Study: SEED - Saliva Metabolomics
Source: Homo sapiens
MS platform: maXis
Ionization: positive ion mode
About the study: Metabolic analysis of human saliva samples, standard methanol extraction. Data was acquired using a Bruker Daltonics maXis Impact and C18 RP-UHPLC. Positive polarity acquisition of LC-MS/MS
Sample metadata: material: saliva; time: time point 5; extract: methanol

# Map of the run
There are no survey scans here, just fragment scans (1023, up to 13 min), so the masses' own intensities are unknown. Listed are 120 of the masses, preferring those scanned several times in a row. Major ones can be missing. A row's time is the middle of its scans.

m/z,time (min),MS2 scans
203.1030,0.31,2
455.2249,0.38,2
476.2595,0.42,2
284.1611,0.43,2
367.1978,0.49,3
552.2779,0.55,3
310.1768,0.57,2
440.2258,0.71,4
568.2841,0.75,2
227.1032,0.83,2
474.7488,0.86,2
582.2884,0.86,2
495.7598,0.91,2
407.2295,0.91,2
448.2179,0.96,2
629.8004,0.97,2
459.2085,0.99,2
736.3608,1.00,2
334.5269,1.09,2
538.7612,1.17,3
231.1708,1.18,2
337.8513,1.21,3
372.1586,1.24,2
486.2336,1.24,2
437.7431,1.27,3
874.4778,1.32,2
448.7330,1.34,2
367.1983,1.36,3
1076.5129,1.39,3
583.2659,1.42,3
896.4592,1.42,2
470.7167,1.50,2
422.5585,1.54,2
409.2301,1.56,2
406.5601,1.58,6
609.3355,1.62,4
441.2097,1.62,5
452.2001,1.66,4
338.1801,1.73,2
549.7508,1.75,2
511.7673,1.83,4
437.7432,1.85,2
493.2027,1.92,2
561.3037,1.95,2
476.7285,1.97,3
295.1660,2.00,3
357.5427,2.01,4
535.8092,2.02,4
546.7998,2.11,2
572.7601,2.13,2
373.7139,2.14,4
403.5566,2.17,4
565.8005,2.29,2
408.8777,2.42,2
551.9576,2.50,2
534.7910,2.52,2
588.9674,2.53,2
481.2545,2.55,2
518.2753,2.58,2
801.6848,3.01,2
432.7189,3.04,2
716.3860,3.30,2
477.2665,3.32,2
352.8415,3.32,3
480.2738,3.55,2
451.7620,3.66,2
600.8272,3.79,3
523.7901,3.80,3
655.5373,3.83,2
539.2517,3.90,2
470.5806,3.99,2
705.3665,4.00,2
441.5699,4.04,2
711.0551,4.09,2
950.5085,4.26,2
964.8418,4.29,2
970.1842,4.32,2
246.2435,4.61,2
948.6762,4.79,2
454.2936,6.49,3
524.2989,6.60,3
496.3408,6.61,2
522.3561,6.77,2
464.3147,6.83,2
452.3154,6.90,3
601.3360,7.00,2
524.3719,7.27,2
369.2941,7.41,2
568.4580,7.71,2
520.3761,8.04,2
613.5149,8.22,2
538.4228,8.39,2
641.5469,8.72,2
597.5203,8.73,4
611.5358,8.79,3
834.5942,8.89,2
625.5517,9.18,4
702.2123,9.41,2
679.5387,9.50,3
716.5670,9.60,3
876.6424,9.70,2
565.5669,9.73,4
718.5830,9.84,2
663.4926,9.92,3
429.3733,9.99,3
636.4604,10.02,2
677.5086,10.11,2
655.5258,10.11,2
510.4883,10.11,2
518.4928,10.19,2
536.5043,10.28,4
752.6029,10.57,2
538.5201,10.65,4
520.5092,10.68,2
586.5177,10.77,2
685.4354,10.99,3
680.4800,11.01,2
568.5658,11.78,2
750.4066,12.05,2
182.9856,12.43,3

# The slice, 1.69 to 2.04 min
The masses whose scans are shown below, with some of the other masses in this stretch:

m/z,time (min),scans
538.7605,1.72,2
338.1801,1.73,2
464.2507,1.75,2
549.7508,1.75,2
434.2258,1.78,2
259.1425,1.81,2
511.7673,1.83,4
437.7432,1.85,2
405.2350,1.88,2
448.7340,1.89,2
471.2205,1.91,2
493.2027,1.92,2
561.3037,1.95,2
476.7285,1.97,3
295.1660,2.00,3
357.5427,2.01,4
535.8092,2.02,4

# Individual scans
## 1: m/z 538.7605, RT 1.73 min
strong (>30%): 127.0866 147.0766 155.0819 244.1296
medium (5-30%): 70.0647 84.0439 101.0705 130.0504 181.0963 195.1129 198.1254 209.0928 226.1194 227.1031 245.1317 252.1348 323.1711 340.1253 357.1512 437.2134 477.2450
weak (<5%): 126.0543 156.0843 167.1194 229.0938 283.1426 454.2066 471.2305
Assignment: Fragments with one fitting formula: 155.0819 C7H11N2O2+, 147.0766 C5H11N2O3+, 130.0504 C5H8NO3+, 127.0866 C6H11N2O+, 101.0705 C4H9N2O+, 84.0439 C4H6NO+, 70.0647 C4H8N+.

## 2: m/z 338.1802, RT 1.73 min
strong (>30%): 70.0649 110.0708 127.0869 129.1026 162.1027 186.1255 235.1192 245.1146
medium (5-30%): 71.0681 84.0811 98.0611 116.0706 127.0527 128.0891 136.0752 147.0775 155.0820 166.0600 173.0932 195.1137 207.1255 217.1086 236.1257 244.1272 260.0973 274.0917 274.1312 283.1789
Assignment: Fragments with one fitting formula: 155.0820 C7H11N2O2+, 129.1026 C6H13N2O+, 127.0869 C6H11N2O+, 116.0706 C5H10NO2+, 110.0708 C5H8N3+, 84.0811 C5H10N+, 70.0649 C4H8N+.

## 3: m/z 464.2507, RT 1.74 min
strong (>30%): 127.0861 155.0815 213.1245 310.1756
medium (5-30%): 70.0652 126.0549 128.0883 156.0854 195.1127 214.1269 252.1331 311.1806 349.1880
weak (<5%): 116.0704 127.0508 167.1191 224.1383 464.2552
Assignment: Likely NCC(=O)N1CCCC1C(=O)N1CCCC1C(=O)N1CCCC1C(=O)N1CCCC1C(=O)O or a close isomer (C22H33N5O6, [M+H]+). Estimated probability 0.73. Class: Polypeptides.
Peaks: m/z 464.2552 C22H34N5O6+ (precursor); m/z 349.1880 C17H25N4O4+; m/z 310.1756 C15H24N3O4+; m/z 213.1245 C10H17N2O3+; m/z 195.1127 C10H15N2O2+; m/z 167.1191 C9H15N2O+; m/z 155.0815 C7H11N2O2+; m/z 127.0861 C6H11N2O+; m/z 127.0508 C5H7N2O2+; m/z 126.0549 C6H8NO2+; m/z 116.0704 C5H10NO2+; m/z 70.0652 C4H8N+

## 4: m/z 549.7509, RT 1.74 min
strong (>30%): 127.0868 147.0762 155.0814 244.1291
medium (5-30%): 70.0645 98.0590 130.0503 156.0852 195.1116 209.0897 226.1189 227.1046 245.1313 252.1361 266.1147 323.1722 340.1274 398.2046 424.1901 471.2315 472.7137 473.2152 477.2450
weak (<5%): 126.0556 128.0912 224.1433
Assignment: Fragments with one fitting formula: 147.0762 C5H11N2O3+, 130.0503 C5H8NO3+, 127.0868 C6H11N2O+.

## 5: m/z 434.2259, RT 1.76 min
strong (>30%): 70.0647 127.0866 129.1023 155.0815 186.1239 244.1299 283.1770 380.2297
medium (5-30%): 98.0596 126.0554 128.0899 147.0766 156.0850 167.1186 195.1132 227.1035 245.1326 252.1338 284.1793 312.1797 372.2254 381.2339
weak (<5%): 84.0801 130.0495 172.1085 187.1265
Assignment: Fragments with one fitting formula: 167.1186 C9H15N2O+, 155.0815 C7H11N2O2+, 147.0766 C5H11N2O3+, 129.1023 C6H13N2O+, 127.0866 C6H11N2O+, 126.0554 C6H8NO2+, 70.0647 C4H8N+.

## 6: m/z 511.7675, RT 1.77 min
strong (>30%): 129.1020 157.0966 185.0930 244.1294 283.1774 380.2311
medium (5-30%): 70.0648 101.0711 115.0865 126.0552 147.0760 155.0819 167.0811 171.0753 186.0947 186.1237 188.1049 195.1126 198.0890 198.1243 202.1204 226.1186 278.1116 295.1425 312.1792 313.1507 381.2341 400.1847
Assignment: Fragments with one fitting formula: 155.0819 C7H11N2O2+, 147.0760 C5H11N2O3+, 126.0552 C6H8NO2+, 115.0865 C5H11N2O+, 101.0711 C4H9N2O+, 70.0648 C4H8N+.

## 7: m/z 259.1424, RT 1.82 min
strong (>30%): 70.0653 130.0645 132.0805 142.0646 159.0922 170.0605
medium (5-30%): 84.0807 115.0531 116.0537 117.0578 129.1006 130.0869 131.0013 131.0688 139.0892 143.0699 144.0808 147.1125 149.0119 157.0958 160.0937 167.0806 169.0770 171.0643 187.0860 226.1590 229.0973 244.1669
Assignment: Fragments with one fitting formula: 144.0808 C10H10N+, 142.0646 C10H8N+, 132.0805 C9H10N+, 130.0869 C6H12NO2+, 84.0807 C5H10N+, 70.0653 C4H8N+.

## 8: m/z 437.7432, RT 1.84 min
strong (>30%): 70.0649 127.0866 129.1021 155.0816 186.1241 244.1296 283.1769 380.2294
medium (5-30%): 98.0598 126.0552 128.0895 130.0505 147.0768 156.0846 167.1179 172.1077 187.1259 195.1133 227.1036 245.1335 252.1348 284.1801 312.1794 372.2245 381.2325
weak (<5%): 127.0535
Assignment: Fragments with one fitting formula: 172.1077 C7H14N3O2+, 155.0816 C7H11N2O2+, 147.0768 C5H11N2O3+, 130.0505 C5H8NO3+, 127.0866 C6H11N2O+, 126.0552 C6H8NO2+, 70.0649 C4H8N+.

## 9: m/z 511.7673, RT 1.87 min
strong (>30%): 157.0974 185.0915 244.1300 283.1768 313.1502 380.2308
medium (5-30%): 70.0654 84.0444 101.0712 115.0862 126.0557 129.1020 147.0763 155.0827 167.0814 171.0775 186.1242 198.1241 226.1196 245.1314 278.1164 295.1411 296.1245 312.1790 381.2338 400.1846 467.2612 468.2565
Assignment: Fragments with one fitting formula: 157.0974 C7H13N2O2+, 147.0763 C5H11N2O3+, 126.0557 C6H8NO2+, 115.0862 C5H11N2O+, 101.0712 C4H9N2O+, 84.0444 C4H6NO+, 70.0654 C4H8N+.

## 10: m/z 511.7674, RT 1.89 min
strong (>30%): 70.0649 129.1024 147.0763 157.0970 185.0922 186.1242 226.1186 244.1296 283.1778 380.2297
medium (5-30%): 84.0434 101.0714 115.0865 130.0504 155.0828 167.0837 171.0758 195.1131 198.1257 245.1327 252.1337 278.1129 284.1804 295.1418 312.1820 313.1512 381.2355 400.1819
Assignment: Fragments with one fitting formula: 147.0763 C5H11N2O3+, 130.0504 C5H8NO3+, 129.1024 C6H13N2O+, 115.0865 C5H11N2O+, 101.0714 C4H9N2O+, 70.0649 C4H8N+.

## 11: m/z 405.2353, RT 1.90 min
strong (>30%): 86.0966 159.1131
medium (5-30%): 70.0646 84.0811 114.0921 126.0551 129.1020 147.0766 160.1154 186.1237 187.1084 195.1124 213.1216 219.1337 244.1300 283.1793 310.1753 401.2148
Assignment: Best ion formula, uncertain: C17H33N4O7+. Estimated probability 0.66.
Peaks: m/z 310.1753 C15H24N3O4+; m/z 244.1300 C10H18N3O4+; m/z 219.1337 C9H19N2O4+; m/z 195.1124 C10H15N2O2+; m/z 187.1084 C8H15N2O3+; m/z 186.1237 C8H16N3O2+; m/z 159.1131 C7H15N2O2+; m/z 147.0766 C5H11N2O3+; m/z 129.1020 C6H13N2O+; m/z 126.0551 C6H8NO2+; m/z 114.0921 C6H12NO+; m/z 86.0966 C5H12N+; m/z 84.0811 C5H10N+; m/z 70.0646 C4H8N+

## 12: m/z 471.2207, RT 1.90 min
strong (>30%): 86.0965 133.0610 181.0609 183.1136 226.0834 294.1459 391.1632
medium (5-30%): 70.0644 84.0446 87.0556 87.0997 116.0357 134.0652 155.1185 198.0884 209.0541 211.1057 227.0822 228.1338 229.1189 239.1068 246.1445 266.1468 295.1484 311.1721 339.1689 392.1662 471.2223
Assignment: C19H31N6O8+; most likely C19H30N6O8 as [M+H]+. No structure assigned. Estimated probability 0.94. Class: Polypeptides.
Ranked candidates for C19H30N6O8 [M+H]+: CC(C)CC(NC(=O)C(CC(N)=O)NC(=O)C1CCC(=O)N1)C(=O)NC(CC(N)=O)C(=O)O (in silico): 0.20; not listed: 0.80
Peaks: m/z 471.2223 C19H31N6O8+ (precursor); m/z 391.1632 C18H23N4O6+; m/z 311.1721 C14H23N4O4+; m/z 294.1459 C14H20N3O4+; m/z 266.1468 C8H20N5O5+; m/z 246.1445 C10H20N3O4+; m/z 228.1338 C10H18N3O3+; m/z 227.0822 C13H11N2O2+; m/z 226.0834 C9H12N3O4+; m/z 198.0884 C8H12N3O3+; m/z 183.1136 C9H15N2O2+; m/z 181.0609 C8H9N2O3+; m/z 155.1185 C8H15N2O+; m/z 133.0610 C4H9N2O3+; m/z 87.0556 C3H7N2O+; m/z 86.0965 C5H12N+; m/z 84.0446 C4H6NO+; m/z 70.0644 C4H8N+

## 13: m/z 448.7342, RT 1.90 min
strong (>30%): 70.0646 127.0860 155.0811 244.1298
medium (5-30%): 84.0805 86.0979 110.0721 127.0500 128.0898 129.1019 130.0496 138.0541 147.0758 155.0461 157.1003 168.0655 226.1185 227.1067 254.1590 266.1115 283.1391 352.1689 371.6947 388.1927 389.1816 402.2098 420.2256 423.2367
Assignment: Fragments with one fitting formula: 130.0496 C5H8NO3+, 127.0500 C5H7N2O2+, 84.0805 C5H10N+, 70.0646 C4H8N+.

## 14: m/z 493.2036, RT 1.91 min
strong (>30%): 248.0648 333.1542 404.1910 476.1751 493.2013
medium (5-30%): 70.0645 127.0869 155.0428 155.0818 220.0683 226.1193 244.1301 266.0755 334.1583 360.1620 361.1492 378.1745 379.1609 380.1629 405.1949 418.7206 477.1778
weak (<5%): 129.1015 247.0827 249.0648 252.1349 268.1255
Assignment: Appears at about the same time as scan 12, and the two masses fit one molecule, C19H30N6O8, as [M+H]+ there and [M+Na]+ here. The ion is then C19H30N6NaO8+.
Peaks: m/z 493.2013 C19H30N6NaO8+ (precursor); m/z 476.1751 C19H27N5NaO8+ (NH3 lost); m/z 404.1910 C17H27N5NaO5+ (C2H3NO3 lost); m/z 378.1745 C15H25N5NaO5+; m/z 361.1492 C15H22N4NaO5+; m/z 268.1255 C7H18N5O6+; m/z 266.0755 C9H13N3NaO5+; m/z 252.1349 C12H18N3O3+; m/z 248.0648 C9H11N3NaO4+; m/z 247.0827 C11H11N4O3+; m/z 226.1193 C10H16N3O3+; m/z 220.0683 C5H10N5O5+; m/z 155.0818 C7H11N2O2+; m/z 155.0428 C4H8N2NaO3+; m/z 129.1015 C6H13N2O+; m/z 127.0869 C6H11N2O+; m/z 70.0645 C4H8N+

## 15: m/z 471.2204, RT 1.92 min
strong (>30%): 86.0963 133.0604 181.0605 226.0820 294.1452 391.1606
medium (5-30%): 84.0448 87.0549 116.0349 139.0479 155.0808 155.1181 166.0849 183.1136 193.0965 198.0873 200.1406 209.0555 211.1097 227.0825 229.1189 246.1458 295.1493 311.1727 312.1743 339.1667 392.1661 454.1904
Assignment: C19H31N6O8+; most likely C19H30N6O8 as [M+H]+. No structure assigned. Estimated probability 0.94. Class: Polypeptides.
Ranked candidates for C19H30N6O8 [M+H]+: CC(C)CC(NC(=O)C(CC(N)=O)NC(=O)C1CCC(=O)N1)C(=O)NC(CC(N)=O)C(=O)O (in silico): 0.20; not listed: 0.80
Peaks: m/z 391.1606 C18H23N4O6+; m/z 339.1667 C15H23N4O5+; m/z 311.1727 C14H23N4O4+; m/z 294.1452 C14H20N3O4+; m/z 246.1458 C10H20N3O4+; m/z 226.0820 C9H12N3O4+; m/z 211.1097 C13H13N3+•; m/z 209.0555 C9H9N2O4+; m/z 198.0873 C8H12N3O3+; m/z 193.0965 C10H13N2O2+; m/z 183.1136 C9H15N2O2+; m/z 181.0605 C8H9N2O3+; m/z 155.1181 C8H15N2O+; m/z 155.0808 C7H11N2O2+; m/z 133.0604 C4H9N2O3+; m/z 116.0349 C4H6NO3+; m/z 87.0549 C3H7N2O+; m/z 86.0963 C5H12N+; m/z 84.0448 C4H6NO+

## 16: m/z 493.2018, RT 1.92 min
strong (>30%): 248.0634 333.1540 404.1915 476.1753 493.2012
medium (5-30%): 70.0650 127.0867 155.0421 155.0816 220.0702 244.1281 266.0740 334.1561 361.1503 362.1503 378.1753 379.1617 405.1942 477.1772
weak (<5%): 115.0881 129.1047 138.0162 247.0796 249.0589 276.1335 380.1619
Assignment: Elutes with scan 12, and together they fit one molecule, C19H30N6O8, as [M+H]+ there and [M+Na]+ here. So this ion is probably C19H30N6NaO8+.
Peaks: m/z 493.2012 C19H30N6NaO8+ (precursor); m/z 476.1753 C19H27N5NaO8+ (NH3 lost); m/z 379.1617 C17H23N4O6+; m/z 378.1753 C15H25N5NaO5+; m/z 220.0702 C8H11N3NaO3+; m/z 155.0816 C7H11N2O2+; m/z 138.0162 C4H5NNaO3+; m/z 127.0867 C6H11N2O+; m/z 70.0650 C4H8N+

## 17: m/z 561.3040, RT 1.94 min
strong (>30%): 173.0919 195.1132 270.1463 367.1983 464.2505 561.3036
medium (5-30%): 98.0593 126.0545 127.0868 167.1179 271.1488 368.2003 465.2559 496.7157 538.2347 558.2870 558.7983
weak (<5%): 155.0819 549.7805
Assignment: C27H41N6O7+; most likely C27H40N6O7 as [M+H]+. No structure assigned. Estimated probability 0.95. Class: Polypeptides.
Ranked candidates for C27H40N6O7 [M+H]+: O=C(O)CNC(=O)C1CCCN1C(=O)C1CCCN1C(=O)C1CCCN1C(=O)C1CCCN1C(=O)C1CCCN1 (in silico): 0.20; O=C(O)C1CCCN1C(=O)CNC(=O)C1CCCN1C(=O)C1CCCN1C(=O)C1CCCN1C(=O)C1CCCN1 (in silico): 0.03; not listed: 0.77
Peaks: m/z 561.3036 C27H41N6O7+ (precursor); m/z 464.2505 C22H34N5O6+ (C5H7NO lost); m/z 367.1983 C17H27N4O5+; m/z 195.1132 C10H15N2O2+; m/z 173.0919 C7H13N2O3+; m/z 167.1179 C9H15N2O+; m/z 155.0819 C7H11N2O2+; m/z 127.0868 C6H11N2O+; m/z 126.0545 C6H8NO2+; m/z 98.0593 C5H8NO+

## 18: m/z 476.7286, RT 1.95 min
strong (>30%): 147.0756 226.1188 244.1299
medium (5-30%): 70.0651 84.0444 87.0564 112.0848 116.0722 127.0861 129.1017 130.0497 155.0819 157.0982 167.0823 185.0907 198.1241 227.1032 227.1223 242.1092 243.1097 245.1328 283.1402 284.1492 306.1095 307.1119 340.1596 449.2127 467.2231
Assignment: Fragments with one fitting formula: 155.0819 C7H11N2O2+, 130.0497 C5H8NO3+, 84.0444 C4H6NO+, 70.0651 C4H8N+.

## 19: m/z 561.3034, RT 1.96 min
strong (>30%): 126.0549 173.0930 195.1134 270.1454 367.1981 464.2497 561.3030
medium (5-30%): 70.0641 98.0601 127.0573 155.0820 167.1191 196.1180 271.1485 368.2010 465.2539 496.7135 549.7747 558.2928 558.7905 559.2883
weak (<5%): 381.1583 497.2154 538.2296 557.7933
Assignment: C27H41N6O7+; most likely C27H40N6O7 as [M+H]+. No structure assigned. Estimated probability 0.94. Class: Polypeptides.
Ranked candidates for C27H40N6O7 [M+H]+: O=C(O)CNC(=O)C1CCCN1C(=O)C1CCCN1C(=O)C1CCCN1C(=O)C1CCCN1C(=O)C1CCCN1 (in silico): 0.20; O=C(O)C1CCCN1C(=O)CNC(=O)C1CCCN1C(=O)C1CCCN1C(=O)C1CCCN1C(=O)C1CCCN1 (in silico): 0.03; not listed: 0.77
Peaks: m/z 561.3030 C27H41N6O7+ (precursor); m/z 464.2497 C22H34N5O6+ (C5H7NO lost); m/z 367.1981 C17H27N4O5+; m/z 270.1454 C12H20N3O4+; m/z 195.1134 C10H15N2O2+; m/z 173.0930 C7H13N2O3+; m/z 155.0820 C7H11N2O2+; m/z 126.0549 C6H8NO2+; m/z 98.0601 C5H8NO+

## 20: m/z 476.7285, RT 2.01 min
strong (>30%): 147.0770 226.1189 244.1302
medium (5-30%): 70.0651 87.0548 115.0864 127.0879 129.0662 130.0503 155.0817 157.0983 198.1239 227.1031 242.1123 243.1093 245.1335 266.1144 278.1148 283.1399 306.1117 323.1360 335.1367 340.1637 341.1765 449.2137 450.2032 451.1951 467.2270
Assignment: Fragments with one fitting formula: 155.0817 C7H11N2O2+, 147.0770 C5H11N2O3+, 130.0503 C5H8NO3+, 129.0662 C5H9N2O2+, 115.0864 C5H11N2O+, 87.0548 C3H7N2O+, 70.0651 C4H8N+.

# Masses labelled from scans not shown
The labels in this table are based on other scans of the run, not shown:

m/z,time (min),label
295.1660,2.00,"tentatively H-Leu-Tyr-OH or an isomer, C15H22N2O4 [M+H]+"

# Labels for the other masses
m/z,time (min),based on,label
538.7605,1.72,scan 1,not assigned
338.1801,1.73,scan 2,not assigned
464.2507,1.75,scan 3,"likely NCC(=O)N1CCCC1C(=O)N1CCCC1C(=O)N1CCCC1C(=O)N1CCCC1C(=O)O or an isomer, C22H33N5O6 [M+H]+"
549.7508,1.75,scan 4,not assigned
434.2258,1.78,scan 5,not assigned
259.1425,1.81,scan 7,not assigned
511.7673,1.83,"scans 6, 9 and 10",not assigned
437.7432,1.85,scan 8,not assigned
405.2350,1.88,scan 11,tentatively C17H33N4O7+
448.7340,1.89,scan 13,not assigned
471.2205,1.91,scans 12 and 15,probably C19H30N6O8 [M+H]+
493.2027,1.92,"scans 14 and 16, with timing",probably [M+Na]+ of the molecule that gives 471.2205 (C19H30N6O8)
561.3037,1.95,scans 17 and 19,probably C27H40N6O7 [M+H]+
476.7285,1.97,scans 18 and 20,not assigned
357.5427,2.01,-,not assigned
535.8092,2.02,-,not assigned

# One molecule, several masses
- At 1.91 min, 2 masses probably come from one molecule, C19H30N6O8: 471.2205 [M+H]+ and 493.2027 [M+Na]+.